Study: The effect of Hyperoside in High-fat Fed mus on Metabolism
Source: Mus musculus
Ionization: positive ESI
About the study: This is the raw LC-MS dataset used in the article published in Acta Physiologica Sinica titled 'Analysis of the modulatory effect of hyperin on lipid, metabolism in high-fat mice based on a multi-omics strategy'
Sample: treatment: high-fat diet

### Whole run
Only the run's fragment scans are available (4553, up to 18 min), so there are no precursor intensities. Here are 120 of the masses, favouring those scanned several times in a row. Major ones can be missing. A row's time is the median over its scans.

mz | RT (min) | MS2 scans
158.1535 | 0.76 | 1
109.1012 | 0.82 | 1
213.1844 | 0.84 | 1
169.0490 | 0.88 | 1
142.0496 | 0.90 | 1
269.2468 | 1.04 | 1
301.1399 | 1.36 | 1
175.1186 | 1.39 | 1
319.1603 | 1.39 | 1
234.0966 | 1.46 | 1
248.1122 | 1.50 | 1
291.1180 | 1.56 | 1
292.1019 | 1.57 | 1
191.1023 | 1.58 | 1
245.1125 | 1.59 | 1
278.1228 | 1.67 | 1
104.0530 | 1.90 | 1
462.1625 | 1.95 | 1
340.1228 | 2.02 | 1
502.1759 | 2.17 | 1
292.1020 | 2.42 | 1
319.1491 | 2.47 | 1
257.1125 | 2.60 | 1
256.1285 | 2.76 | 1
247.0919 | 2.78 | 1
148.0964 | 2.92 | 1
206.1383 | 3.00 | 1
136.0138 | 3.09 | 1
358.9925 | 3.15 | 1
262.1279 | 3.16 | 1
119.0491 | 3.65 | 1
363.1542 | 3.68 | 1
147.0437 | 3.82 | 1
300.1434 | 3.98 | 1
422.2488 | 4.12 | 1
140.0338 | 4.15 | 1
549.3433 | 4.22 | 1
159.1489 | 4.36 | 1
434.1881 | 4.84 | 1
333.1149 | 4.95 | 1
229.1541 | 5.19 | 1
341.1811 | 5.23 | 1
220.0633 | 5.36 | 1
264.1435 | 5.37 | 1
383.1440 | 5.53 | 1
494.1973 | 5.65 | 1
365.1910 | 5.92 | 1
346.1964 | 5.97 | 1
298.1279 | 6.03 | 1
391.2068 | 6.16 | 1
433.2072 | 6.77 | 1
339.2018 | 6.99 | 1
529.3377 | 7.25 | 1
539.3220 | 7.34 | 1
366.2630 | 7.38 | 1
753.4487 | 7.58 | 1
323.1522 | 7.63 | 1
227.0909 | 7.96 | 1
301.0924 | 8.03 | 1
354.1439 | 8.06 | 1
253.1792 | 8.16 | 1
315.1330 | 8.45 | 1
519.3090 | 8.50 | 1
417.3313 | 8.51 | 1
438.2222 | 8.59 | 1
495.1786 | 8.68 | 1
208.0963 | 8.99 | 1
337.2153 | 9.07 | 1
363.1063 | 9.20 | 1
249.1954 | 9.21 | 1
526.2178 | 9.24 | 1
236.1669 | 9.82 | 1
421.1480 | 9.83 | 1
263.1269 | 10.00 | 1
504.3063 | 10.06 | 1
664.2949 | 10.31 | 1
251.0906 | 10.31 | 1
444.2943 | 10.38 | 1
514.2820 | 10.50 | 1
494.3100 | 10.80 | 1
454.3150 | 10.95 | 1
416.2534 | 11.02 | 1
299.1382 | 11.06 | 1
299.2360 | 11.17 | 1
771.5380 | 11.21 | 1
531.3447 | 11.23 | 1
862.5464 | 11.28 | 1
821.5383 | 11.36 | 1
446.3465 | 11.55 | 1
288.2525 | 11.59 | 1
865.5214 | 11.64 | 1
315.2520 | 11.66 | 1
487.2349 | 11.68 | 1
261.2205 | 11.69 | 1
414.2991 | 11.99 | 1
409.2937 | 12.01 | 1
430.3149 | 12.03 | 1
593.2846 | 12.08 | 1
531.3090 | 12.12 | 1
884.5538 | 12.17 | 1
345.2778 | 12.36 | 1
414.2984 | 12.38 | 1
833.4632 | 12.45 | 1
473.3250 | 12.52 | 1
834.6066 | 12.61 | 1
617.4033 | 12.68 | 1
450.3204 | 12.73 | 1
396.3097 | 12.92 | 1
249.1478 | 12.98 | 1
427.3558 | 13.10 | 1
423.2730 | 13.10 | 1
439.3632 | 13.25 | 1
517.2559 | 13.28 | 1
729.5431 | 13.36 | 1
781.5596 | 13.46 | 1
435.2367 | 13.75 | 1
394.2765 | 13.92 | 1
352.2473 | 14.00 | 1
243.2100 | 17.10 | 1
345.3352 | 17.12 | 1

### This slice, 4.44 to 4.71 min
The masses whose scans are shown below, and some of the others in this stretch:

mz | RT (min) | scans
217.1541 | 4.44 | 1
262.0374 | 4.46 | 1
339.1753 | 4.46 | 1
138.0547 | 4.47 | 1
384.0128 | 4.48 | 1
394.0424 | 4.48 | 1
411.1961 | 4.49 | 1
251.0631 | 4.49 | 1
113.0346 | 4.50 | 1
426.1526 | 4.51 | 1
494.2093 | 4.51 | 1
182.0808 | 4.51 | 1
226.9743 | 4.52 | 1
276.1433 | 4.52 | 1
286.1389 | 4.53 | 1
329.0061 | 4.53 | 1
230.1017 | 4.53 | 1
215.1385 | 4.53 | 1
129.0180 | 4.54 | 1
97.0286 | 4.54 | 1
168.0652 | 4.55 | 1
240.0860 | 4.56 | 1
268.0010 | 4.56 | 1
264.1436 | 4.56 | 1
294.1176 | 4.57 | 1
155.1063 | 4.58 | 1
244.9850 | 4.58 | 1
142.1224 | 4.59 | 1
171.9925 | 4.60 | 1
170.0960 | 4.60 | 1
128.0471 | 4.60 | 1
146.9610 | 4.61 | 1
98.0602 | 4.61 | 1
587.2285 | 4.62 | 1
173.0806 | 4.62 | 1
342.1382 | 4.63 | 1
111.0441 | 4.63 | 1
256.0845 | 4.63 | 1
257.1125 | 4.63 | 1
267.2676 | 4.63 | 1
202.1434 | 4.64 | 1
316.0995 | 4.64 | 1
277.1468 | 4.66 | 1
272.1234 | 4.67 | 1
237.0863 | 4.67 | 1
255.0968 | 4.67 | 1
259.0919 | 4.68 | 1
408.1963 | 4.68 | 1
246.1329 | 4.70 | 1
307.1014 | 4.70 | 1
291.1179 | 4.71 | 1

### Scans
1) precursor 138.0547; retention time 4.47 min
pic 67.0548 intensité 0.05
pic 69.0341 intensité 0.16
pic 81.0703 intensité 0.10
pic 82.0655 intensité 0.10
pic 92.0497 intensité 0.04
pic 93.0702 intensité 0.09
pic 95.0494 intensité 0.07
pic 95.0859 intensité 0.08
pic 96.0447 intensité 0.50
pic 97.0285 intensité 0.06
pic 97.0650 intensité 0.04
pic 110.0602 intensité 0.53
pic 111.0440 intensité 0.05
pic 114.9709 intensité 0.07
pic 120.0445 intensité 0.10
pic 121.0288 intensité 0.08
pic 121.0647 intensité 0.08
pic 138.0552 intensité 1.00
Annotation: Composition C7H8NO2+; not identified further. Confidence 0.97.
Peaks: 67.0548 C5H7+ loss of C2HNO2; 69.0341 C4H5O+ loss of C3H3NO; 82.0655 C5H8N+ loss of C2O2; 92.0497 C6H6N+ loss of CH2O2; 95.0494 C6H7O+ loss of HNCO; 96.0447 C5H6NO+ loss of C2H2O; 97.0285 C5H5O2+ loss of C2H3N; 110.0602 C6H8NO+ loss of CO; 111.0440 C6H7O2+ loss of HCN; 120.0445 C7H6NO+ loss of H2O; 121.0288 C7H5O2+ loss of NH3; 138.0552 C7H8NO2+ (precursor)

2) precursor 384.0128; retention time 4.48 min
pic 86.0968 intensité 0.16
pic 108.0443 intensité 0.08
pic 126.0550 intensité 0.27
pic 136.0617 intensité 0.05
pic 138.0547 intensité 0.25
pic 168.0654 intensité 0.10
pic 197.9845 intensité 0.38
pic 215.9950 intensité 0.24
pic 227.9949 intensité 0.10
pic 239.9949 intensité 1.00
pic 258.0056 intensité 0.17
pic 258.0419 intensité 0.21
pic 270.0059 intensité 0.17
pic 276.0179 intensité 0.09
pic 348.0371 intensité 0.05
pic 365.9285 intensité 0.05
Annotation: Candidate ion formulas, none certain: C10H12N5NaO6PS+ 0.54. Top candidate: [M+Na]+ of C10H12N5O6PS. Under C10H12N5NaO6PS+: fragments: 258.0419 C9H9N5NaOS+, 136.0617 C5H6N5+, 126.0550 C6H8NO2+, 108.0443 C6H6NO+.

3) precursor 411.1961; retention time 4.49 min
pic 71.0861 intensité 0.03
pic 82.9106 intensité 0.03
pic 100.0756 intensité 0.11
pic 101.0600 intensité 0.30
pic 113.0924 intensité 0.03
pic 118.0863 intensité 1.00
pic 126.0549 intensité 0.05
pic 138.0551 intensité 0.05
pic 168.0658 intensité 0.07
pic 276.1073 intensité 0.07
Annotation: Candidate ion formulas, none certain: C16H31N2O10+ 0.70. Under C16H31N2O10+: assigned product ions: 276.1073 C11H18NO7+, 168.0658 C8H10NO3+, 138.0551 C7H8NO2+, 126.0549 C6H8NO2+, 118.0863 C5H12NO2+, 101.0600 C5H9O2+, 100.0756 C5H10NO+.

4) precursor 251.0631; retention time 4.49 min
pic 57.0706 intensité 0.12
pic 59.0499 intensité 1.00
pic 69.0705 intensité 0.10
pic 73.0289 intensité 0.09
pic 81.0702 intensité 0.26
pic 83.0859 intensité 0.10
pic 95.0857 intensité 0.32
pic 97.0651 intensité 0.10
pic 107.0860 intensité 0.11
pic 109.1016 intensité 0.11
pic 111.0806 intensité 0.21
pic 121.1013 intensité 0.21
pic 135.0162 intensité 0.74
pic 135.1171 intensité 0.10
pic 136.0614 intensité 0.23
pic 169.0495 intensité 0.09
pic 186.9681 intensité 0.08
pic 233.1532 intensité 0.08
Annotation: Small ions: 169.0495 C8H9O4+, 136.0614 C5H6N5+, 97.0651 C6H9O+. Commonly read as 136.0614 (protonated adenine), though other structures fit.

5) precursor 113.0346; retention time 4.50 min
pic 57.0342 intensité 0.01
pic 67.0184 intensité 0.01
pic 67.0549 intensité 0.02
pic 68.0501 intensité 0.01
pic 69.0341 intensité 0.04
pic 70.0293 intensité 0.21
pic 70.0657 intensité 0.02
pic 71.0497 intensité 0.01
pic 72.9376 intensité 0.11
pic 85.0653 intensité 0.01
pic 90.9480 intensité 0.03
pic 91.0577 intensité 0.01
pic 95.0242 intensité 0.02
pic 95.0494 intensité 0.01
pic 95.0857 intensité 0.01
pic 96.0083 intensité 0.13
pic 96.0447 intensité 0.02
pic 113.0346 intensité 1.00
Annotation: C4H5N2O2+; most likely C4H4N2O2 as [M+H]+. No structure assigned. Confidence 0.97.
Peaks: 57.0342 C3H5O+ loss of CN2O; 70.0293 C3H4NO+ loss of HNCO; 95.0242 C4H3N2O+ loss of H2O; 96.0083 C4H2NO2+ loss of NH3; 113.0346 C4H5N2O2+ (precursor)
Possible structures for C4H4N2O2 [M+H]+ (probability): Uracil, O=c1cc[nH]c(=O)[nH]1: 0.42; other: 0.58

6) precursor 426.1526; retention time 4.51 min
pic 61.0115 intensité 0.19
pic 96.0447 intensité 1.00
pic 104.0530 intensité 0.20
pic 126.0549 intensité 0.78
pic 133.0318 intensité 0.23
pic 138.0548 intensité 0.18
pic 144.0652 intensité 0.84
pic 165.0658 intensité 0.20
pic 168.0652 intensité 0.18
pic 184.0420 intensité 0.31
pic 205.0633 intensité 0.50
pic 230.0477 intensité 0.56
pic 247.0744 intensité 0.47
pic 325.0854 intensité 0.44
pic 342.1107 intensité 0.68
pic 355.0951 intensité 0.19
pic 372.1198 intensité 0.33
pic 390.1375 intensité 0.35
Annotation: C15H28N3O9S+; most likely C15H27N3O9S as [M+H]+. No structure assigned. Confidence 0.94.
Peaks: 61.0115 C2H5S+; 96.0447 C5H6NO+; 104.0530 C4H10NS+; 126.0549 C6H8NO2+; 133.0318 C5H9O2S+; 138.0548 C7H8NO2+; 144.0652 C6H10NO3+; 165.0658 C8H9N2O2+; 168.0652 C8H10NO3+; 184.0420 C8H10NO2S+; 230.0477 C9H12NO4S+; 247.0744 C9H15N2O4S+; 325.0854 C14H17N2O5S+; 342.1107 C14H20N3O5S+; 355.0951 C15H19N2O6S+

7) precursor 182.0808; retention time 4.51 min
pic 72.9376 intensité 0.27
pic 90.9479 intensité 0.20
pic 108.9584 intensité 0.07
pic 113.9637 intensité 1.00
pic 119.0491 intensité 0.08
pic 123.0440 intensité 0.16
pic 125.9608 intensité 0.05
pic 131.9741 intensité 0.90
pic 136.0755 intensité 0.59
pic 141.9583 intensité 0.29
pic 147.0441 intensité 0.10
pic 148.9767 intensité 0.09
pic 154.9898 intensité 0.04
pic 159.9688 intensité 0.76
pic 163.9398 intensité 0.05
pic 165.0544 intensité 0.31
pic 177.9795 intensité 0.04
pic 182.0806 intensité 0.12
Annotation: Composition C9H12NO3+; not identified further. Much of the strong signal is not assigned to this ion.

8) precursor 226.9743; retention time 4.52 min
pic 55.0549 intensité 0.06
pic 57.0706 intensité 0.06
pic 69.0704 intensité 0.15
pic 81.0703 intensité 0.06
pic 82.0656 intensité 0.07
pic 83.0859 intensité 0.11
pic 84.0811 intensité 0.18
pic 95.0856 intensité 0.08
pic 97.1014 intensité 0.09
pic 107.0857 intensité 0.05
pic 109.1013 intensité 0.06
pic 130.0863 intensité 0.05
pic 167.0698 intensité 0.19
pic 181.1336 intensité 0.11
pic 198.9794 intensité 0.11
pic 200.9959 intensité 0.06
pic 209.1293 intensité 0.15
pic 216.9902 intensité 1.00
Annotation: Precursor loses CO to 198.9794.

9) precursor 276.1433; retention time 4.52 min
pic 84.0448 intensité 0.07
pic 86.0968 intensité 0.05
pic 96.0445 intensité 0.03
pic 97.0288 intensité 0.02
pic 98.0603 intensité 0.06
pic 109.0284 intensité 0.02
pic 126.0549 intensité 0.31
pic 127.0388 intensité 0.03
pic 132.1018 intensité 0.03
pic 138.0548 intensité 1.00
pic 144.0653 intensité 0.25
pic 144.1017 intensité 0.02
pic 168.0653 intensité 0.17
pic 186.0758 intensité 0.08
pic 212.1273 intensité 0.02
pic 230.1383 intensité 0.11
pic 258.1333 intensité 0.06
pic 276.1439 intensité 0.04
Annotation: Composition C12H22NO6+; not identified further. Confidence 1.00.
Peaks: 84.0448 C4H6NO+; 86.0968 C5H12N+; 98.0603 C5H8NO+; 126.0549 C6H8NO2+; 138.0548 C7H8NO2+; 144.0653 C6H10NO3+; 186.0758 C8H12NO4+ loss of C4H10O2; 230.1383 C11H20NO4+ loss of CH2O2; 258.1333 C12H20NO5+ loss of H2O; 276.1439 C12H22NO6+ (precursor)
Possible structures (probability): CC(=O)NC1C(OC2CCC2)OC(CO)C(O)C1O as [M+H]+: 0.18; CC(C)CC(NC(C=O)C(O)C(O)C(O)CO)C(=O)O as [M+H-H2O]+: 0.09; other: 0.73

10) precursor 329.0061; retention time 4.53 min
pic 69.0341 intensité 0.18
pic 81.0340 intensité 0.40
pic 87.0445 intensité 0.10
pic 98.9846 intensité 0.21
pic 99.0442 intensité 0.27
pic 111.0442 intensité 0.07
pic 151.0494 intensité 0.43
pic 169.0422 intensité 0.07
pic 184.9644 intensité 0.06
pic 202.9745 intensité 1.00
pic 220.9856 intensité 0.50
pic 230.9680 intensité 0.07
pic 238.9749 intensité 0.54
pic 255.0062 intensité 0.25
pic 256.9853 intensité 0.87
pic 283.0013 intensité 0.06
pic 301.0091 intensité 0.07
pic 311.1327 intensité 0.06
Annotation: Precursor loses C2H2O3 to 255.0062. Small ions: 111.0442 C6H7O2+, 99.0442 C5H7O2+, 87.0445 C4H7O2+, 81.0340 C5H5O+.

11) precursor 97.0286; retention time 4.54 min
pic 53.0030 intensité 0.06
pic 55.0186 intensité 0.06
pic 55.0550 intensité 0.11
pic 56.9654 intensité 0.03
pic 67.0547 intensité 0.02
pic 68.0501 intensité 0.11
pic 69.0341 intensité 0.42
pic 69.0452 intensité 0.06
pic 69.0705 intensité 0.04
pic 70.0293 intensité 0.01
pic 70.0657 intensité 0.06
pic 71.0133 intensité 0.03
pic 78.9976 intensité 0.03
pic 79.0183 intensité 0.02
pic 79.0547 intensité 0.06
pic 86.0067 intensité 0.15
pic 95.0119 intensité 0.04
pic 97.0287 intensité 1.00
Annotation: Precursor loses CO to 69.0341, C2H2O to 55.0186.

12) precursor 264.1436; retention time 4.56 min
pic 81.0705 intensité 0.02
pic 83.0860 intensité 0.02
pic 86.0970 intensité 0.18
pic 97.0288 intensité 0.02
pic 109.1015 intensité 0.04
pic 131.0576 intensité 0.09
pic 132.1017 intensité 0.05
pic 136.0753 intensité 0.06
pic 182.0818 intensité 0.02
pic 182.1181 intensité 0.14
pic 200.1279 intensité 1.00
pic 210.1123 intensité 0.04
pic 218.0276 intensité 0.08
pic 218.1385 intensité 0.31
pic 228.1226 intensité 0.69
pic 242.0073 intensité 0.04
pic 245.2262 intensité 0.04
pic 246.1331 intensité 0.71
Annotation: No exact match. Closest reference: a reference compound, CC(C)CC(NC(C=O)C(O)C(O)C(O)CO)C(=O)O ([M+H]+ 294.1547), shifted by -30.0106 (-CH2O). Likely C11H21NO6, observed as [M+H]+. Treat the relationship as a lead only.
Peaks: 86.0970 C5H12N+; 97.0288 C5H5O2+; 132.1017 C6H14NO2+; 182.1181 C10H16NO2+; 200.1279 C10H18NO3+ loss of CH2O2 + H2O; 210.1123 C11H16NO3+ loss of 3 H2O; 218.1385 C10H20NO4+ loss of CH2O2; 228.1226 C11H18NO4+ loss of 2 H2O; 246.1331 C11H20NO5+ loss of H2O

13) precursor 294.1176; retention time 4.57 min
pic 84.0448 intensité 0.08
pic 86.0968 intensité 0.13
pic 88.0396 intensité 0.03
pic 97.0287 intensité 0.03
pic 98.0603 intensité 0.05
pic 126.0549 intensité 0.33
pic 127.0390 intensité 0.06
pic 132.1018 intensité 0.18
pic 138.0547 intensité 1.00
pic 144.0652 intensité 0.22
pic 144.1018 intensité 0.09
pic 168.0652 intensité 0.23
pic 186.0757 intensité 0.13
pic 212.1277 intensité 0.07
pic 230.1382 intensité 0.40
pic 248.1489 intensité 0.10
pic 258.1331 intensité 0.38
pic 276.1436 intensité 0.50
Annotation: Likely N-Acetylmuramic Acid, CC(=O)NC1C(O)OC(CO)C(O)C1OC(C)C(=O)O or a close isomer (C11H19NO8, [M+H]+). Confidence 0.77. Class: Organooxygen compounds.
Peaks: 84.0448 C4H6NO+; 86.0968 C5H12N+; 98.0603 C5H8NO+; 126.0549 C6H8NO2+; 127.0390 C6H7O3+; 132.1018 C6H14NO2+; 138.0547 C7H8NO2+; 144.0652 C6H10NO3+; 144.1018 C7H14NO2+; 168.0652 C8H10NO3+; 186.0757 C8H12NO4+
Possible structures for C11H19NO8 [M+H]+ (probability): N-Acetylmuramic Acid, CC(=O)NC1C(O)OC(CO)C(O)C1OC(C)C(=O)O: 0.37; other: 0.63

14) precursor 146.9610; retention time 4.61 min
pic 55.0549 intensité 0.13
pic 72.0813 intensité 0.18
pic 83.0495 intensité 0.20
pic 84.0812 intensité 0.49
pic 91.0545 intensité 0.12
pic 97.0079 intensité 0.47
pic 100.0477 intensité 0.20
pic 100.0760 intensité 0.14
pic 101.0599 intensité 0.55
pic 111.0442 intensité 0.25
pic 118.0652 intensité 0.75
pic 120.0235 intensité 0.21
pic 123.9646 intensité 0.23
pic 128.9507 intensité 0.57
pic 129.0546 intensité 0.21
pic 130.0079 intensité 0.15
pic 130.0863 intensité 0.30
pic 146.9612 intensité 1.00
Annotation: Precursor loses H2O to 128.9507.

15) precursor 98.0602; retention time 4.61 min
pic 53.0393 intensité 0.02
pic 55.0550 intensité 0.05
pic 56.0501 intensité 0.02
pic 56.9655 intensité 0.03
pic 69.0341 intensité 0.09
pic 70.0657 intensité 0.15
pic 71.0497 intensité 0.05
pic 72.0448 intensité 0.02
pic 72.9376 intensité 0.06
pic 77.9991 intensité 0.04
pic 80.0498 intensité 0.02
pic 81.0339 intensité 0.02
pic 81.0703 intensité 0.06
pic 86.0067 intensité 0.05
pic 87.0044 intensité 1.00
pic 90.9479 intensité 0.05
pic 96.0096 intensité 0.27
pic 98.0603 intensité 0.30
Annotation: Precursor loses CO to 70.0657.

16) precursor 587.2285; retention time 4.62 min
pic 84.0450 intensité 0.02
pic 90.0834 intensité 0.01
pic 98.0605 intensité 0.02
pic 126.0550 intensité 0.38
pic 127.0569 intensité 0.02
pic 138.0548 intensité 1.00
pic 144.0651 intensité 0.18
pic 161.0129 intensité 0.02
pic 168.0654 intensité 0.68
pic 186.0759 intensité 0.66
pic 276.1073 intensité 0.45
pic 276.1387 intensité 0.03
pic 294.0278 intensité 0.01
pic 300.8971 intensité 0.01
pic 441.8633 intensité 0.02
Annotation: Composition C22H39N2O16+; not identified further. Confidence 1.00. Class: Organooxygen compounds.
Peaks: 126.0550 C6H8NO2+; 138.0548 C7H8NO2+; 144.0651 C6H10NO3+; 168.0654 C8H10NO3+; 186.0759 C8H12NO4+; 276.1073 C11H18NO7+

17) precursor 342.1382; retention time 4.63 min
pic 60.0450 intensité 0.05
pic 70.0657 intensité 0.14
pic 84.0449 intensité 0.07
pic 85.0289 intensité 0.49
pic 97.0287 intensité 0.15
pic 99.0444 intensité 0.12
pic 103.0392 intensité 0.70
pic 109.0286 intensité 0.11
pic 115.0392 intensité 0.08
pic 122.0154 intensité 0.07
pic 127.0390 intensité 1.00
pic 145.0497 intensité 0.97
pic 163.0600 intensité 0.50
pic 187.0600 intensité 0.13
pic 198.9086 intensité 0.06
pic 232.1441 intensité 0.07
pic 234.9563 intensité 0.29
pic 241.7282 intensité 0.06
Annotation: C12H24NO10+; most likely C12H20O10 as [M+NH4]+. No structure assigned. Confidence 0.94.
Peaks: 85.0289 C4H5O2+; 97.0287 C5H5O2+; 99.0444 C5H7O2+; 103.0392 C4H7O3+; 109.0286 C6H5O2+; 115.0392 C5H7O3+; 127.0390 C6H7O3+; 145.0497 C6H9O4+; 163.0600 C6H11O5+; 187.0600 C8H11O5+
Possible structures for C12H20O10 [M+NH4]+ (probability): bis-fructose 2',1:2,1'-dianhydride, OCC1OC2(COC3(CO2)OC(CO)C(O)C3O)C(O)C1O: 0.11; OCC1OC(O)C(O)C(O)C1OC1OC2COC(C2O)C1O: 0.10; OCC1OC2OCC3(OCC(O)C(O)C3O)OC2C(O)C1O: 0.10; OCC1OC2OC3C(OC(CO)C(O)C3O)OC2C(O)C1O: 0.10; OCC1OC2OCC3(OC(CO)C(O)C3O)OC2C(O)C1O: 0.09; other: 0.50

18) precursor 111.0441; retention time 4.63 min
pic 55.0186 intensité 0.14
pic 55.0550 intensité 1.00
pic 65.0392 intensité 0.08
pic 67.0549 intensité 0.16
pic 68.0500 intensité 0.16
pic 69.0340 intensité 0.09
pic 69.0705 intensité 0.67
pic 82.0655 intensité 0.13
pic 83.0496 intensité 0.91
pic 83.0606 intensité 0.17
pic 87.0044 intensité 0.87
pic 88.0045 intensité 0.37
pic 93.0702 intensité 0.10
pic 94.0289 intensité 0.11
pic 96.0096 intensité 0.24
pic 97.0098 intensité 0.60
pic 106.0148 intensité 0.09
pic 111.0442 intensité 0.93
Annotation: C6H7O2+; most likely C6H6O2 as [M+H]+. No structure assigned.

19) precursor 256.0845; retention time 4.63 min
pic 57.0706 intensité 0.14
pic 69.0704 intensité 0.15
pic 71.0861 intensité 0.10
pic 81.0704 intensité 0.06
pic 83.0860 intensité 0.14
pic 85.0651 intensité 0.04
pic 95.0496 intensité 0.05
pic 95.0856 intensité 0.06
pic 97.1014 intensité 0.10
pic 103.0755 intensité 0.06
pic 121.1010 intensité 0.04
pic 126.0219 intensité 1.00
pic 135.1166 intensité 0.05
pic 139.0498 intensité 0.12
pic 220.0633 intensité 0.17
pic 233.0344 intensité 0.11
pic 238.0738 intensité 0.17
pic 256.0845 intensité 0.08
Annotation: Tentatively CC(C)(CO)C(O)C(=O)NCCS(=O)(=O)O (C8H17NO6S, [M+H]+). Confidence 0.61. Class: Fatty Acyls.
Peaks: 57.0706 C4H9+; 69.0704 C5H9+; 71.0861 C5H11+; 81.0704 C6H9+; 83.0860 C6H11+; 85.0651 C5H9O+; 95.0496 C6H7O+; 95.0856 C7H11+; 97.1014 C7H13+; 103.0755 C5H11O2+; 126.0219 C2H8NO3S+; 220.0633 C8H14NO4S+ loss of 2 H2O; 238.0738 C8H16NO5S+ loss of H2O; 256.0845 C8H18NO6S+ (precursor)
Possible structures for C8H17NO6S [M+H]+ (probability): CC(C)(CO)C(O)C(=O)NCCS(=O)(=O)O: 0.61; other: 0.39

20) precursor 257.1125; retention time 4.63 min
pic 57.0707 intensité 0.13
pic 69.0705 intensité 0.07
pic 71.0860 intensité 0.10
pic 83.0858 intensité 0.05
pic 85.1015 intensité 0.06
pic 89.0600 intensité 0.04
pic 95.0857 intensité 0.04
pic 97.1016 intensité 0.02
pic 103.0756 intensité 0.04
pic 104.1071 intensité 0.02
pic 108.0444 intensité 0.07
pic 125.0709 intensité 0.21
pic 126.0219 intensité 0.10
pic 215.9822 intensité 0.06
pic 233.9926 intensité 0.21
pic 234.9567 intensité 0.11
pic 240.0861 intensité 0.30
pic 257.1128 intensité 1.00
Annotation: Best ion formula, uncertain: C11H17N2O5+. Confidence 0.67.
Peaks: 57.0707 C4H9+; 69.0705 C5H9+; 71.0860 C5H11+; 83.0858 C6H11+; 85.1015 C6H13+; 89.0600 C4H9O2+; 95.0857 C7H11+; 97.1016 C7H13+; 103.0756 C5H11O2+; 104.1071 C5H14NO+; 108.0444 C6H6NO+; 125.0709 C6H9N2O+; 240.0861 C11H14NO5+ loss of NH3; 257.1128 C11H17N2O5+ (precursor)
Possible structures for C11H16N2O5 [M+H]+ (probability): 1-(beta-Ribofuranosyl)-1,4-dihydronicotinamide, NC(=O)C1=CN(C2OC(CO)C(O)C2O)C=CC1: 0.43; NC(=O)C1=CN(C2OC(CO)C(O)C2O)CC=C1: 0.12; other: 0.45

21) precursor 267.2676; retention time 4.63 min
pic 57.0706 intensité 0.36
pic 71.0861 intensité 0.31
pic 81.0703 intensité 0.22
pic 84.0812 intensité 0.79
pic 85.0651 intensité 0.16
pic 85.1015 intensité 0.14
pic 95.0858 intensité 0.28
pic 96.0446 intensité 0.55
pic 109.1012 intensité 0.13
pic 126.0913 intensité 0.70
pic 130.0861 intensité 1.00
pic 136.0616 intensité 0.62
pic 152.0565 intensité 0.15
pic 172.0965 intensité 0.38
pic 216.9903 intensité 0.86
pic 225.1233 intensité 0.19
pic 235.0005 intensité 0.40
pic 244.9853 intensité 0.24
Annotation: Small ions: 109.1012 C8H13+, 95.0858 C7H11+, 85.1015 C6H13+, 85.0651 C5H9O+, 81.0703 C6H9+.

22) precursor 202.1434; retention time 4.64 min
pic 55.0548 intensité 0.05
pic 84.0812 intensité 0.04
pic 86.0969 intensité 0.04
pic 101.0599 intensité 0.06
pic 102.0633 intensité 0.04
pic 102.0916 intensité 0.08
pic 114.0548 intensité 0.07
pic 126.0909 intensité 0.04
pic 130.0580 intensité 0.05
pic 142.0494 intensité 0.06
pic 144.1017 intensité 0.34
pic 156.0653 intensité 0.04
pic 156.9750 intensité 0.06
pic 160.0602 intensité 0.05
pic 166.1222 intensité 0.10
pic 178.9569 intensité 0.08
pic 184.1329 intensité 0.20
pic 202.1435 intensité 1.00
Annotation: Composition C10H20NO3+; not identified further. Confidence 0.96.
Peaks: 55.0548 C4H7+; 84.0812 C5H10N+; 86.0969 C5H12N+; 101.0599 C5H9O2+; 102.0916 C5H12NO+; 114.0548 C5H8NO2+ loss of C5H12O; 126.0909 C7H12NO+ loss of C3H8O2; 144.1017 C7H14NO2+ loss of C3H6O; 166.1222 C10H16NO+ loss of 2 H2O; 184.1329 C10H18NO2+ loss of H2O; 202.1435 C10H20NO3+ (precursor)

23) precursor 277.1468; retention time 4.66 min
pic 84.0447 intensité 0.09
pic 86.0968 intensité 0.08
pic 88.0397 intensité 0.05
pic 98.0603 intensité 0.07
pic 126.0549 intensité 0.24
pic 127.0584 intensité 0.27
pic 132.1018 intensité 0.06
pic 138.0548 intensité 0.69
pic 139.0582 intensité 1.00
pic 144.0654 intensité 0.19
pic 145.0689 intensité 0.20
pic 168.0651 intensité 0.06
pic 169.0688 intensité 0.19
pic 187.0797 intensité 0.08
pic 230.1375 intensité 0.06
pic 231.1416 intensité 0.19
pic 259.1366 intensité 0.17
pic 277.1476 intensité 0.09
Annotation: Precursor loses H2O to 259.1366, CH2O2 to 231.1416. Small ions: 86.0968 C5H12N+.

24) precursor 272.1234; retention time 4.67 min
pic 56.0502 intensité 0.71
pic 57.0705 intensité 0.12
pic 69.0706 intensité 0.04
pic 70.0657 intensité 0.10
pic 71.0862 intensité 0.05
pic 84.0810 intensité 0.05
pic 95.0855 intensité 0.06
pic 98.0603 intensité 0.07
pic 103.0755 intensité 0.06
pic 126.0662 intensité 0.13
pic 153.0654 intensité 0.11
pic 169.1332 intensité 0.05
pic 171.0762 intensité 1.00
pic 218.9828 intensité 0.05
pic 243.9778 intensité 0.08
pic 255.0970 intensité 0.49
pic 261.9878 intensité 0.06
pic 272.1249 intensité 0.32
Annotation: Composition C11H18N3O5+; not identified further. Confidence 0.99. Class: Carboxylic acids and derivatives.
Peaks: 56.0502 C3H6N+; 57.0705 C4H9+; 69.0706 C5H9+; 70.0657 C4H8N+; 71.0862 C5H11+; 84.0810 C5H10N+; 95.0855 C7H11+; 98.0603 C5H8NO+; 103.0755 C5H11O2+; 126.0662 C5H8N3O+; 153.0654 C7H9N2O2+; 169.1332 C9H17N2O+; 171.0762 C7H11N2O3+; 255.0970 C11H15N2O5+ loss of NH3; 272.1249 C11H18N3O5+ (precursor)

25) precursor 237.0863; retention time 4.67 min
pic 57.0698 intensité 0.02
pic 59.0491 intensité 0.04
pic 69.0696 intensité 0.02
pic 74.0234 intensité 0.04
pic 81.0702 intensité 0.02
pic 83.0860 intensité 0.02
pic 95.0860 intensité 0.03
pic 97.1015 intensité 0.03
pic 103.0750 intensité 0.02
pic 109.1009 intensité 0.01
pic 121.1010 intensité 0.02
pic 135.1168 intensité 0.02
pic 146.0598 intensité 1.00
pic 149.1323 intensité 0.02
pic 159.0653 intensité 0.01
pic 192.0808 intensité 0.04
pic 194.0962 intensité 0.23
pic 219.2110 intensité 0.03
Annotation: Composition C11H13N2O4+; not identified further. Confidence 0.99.
Peaks: 59.0491 C3H7O+; 74.0234 C2H4NO2+; 146.0598 C9H8NO+ loss of C2H5NO3
Possible structures for C11H12N2O4 [M+H]+ (probability): 3-(3-hydroxy-2-oxo-2,3-dihydro-1H-indol-3-yl)-alanine, NC(CC1(O)C(=O)Nc2ccccc21)C(=O)O: 0.17; O=C(O)C(Cc1c[nH]c2ccc(O)cc12)NO: 0.06; Formylkynurenine, NC(CC(=O)c1ccccc1NC=O)C(=O)O: 0.04; other: 0.73

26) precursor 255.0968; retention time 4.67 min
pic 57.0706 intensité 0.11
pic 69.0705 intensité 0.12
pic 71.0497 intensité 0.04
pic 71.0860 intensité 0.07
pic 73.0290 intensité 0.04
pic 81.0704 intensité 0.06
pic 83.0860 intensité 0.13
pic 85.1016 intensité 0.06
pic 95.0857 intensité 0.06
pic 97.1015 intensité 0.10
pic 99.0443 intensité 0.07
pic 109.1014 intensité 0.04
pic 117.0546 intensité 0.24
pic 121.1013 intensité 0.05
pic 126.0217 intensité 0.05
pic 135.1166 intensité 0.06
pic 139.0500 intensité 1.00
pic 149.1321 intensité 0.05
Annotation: Composition C11H15N2O5+; not identified further. Confidence 0.99.
Peaks: 57.0706 C4H9+; 69.0705 C5H9+; 71.0860 C5H11+; 81.0704 C6H9+; 83.0860 C6H11+; 95.0857 C7H11+; 97.1015 C7H13+; 99.0443 C5H7O2+; 109.1014 C8H13+; 117.0546 C5H9O3+; 121.1013 C9H13+; 135.1166 C10H15+; 139.0500 C6H7N2O2+

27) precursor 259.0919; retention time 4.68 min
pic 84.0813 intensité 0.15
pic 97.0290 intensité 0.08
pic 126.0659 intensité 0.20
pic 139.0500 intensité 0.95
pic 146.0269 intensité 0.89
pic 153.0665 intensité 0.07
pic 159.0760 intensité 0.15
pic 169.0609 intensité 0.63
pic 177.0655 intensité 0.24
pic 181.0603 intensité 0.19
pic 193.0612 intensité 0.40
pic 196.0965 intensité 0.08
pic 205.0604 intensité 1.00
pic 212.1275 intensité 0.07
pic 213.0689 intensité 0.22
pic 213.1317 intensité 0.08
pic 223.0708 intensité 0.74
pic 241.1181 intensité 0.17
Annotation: C10H15N2O6+; most likely C10H14N2O6 as [M+H]+. No structure assigned. Confidence 0.99.
Peaks: 84.0813 C5H10N+; 97.0290 C5H5O2+; 139.0500 C6H7N2O2+; 153.0665 C7H9N2O2+; 159.0760 C6H11N2O3+; 169.0609 C7H9N2O3+ loss of C3H6O3; 177.0655 C9H9N2O2+; 181.0603 C8H9N2O3+ loss of C2H6O3; 193.0612 C9H9N2O3+; 205.0604 C10H9N2O3+ loss of 3 H2O; 223.0708 C10H11N2O4+ loss of 2 H2O
Possible structures for C10H14N2O6 [M+H]+ (probability): 1-Methylpseudouridine, Cn1cc(C2OC(CO)C(O)C2O)c(=O)[nH]c1=O: 0.18; Cn1c(=O)[nH]cc(C2OC(CO)C(O)C2O)c1=O: 0.14; other: 0.68

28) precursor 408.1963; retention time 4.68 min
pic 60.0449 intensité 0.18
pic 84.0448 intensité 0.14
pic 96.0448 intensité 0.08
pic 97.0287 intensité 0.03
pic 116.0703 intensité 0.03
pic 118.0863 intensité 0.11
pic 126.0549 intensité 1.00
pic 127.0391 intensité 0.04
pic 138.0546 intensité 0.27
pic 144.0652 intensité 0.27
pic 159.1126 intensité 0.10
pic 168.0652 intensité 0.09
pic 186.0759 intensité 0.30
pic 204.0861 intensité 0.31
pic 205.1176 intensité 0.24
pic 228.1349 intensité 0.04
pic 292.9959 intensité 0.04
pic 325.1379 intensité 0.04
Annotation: C16H30N3O9+; most likely C16H29N3O9 as [M+H]+. No structure assigned. Confidence 0.98. Class: Organooxygen compounds.
Peaks: 60.0449 C2H6NO+; 84.0448 C4H6NO+; 96.0448 C5H6NO+; 118.0863 C5H12NO2+; 126.0549 C6H8NO2+; 138.0546 C7H8NO2+; 144.0652 C6H10NO3+; 159.1126 C7H15N2O2+; 168.0652 C8H10NO3+; 186.0759 C8H12NO4+; 204.0861 C8H14NO5+; 205.1176 C8H17N2O4+
Possible structures for C16H29N3O9 [M+H]+ (probability): CC(=O)NC1C(OCC(N)C(=O)NC(C(=O)O)C(C)C)OC(CO)C(O)C1O (in silico): 0.20; other: 0.80

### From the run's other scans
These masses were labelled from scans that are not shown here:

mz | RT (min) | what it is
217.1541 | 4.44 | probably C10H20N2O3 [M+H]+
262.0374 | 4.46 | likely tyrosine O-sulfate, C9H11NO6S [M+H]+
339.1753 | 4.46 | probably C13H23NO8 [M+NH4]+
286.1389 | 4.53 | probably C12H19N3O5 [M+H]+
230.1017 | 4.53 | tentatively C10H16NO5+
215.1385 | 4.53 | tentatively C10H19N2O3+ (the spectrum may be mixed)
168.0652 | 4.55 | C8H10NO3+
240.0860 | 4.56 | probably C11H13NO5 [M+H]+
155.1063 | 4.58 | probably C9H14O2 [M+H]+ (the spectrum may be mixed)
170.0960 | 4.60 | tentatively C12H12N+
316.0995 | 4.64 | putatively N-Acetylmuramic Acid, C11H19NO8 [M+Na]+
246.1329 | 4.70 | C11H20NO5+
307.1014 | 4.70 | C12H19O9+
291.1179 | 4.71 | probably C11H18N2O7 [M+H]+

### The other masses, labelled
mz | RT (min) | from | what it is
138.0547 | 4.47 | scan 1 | C7H8NO2+
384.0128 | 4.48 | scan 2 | unknown
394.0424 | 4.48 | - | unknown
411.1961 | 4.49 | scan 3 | unknown
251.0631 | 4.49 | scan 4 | unknown
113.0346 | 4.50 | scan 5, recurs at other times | probably C4H4N2O2 [M+H]+ (perhaps background, or a peak's tail)
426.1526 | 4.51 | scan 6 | probably C15H27N3O9S [M+H]+
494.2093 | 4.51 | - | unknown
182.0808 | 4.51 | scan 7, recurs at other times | probably C9H12NO3+ (the spectrum may be mixed) (perhaps background, or a peak's tail)
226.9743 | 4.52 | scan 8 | unknown
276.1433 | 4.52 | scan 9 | C12H22NO6+
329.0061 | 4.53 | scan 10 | unknown
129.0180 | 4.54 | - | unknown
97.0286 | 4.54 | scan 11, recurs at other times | unknown (perhaps background, or a peak's tail)
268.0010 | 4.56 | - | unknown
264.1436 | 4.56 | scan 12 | probably C11H21NO6 [M+H]+
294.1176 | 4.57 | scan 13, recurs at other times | likely N-Acetylmuramic Acid or an isomer, C11H19NO8 [M+H]+ (perhaps background, or a peak's tail)
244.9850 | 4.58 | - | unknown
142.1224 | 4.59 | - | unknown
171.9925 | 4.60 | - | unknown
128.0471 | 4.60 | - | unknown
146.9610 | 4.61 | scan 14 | unknown
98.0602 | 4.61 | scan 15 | unknown
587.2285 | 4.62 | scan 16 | C22H39N2O16+
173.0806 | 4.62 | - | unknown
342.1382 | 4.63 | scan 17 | probably C12H20O10 [M+NH4]+
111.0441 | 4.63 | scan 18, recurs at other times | probably C6H6O2 [M+H]+ (perhaps background, or a peak's tail)
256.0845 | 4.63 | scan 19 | tentatively CC(C)(CO)C(O)C(=O)NCCS(=O)(=O)O, C8H17NO6S [M+H]+
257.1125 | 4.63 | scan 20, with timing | probably [M+NH4]+ of the molecule that gives 240.0860 (C11H13NO5)
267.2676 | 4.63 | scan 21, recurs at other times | unknown (perhaps background, or a peak's tail)
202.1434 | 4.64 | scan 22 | C10H20NO3+
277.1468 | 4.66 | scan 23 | unknown
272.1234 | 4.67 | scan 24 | C11H18N3O5+
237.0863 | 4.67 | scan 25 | C11H13N2O4+
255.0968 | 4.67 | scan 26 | C11H15N2O5+
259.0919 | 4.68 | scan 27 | probably C10H14N2O6 [M+H]+
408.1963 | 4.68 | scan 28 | probably C16H29N3O9 [M+H]+

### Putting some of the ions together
- At 4.56 min, 2 masses probably come from one molecule, C11H13NO5: 240.0860 [M+H]+ and 257.1125 [M+NH4]+.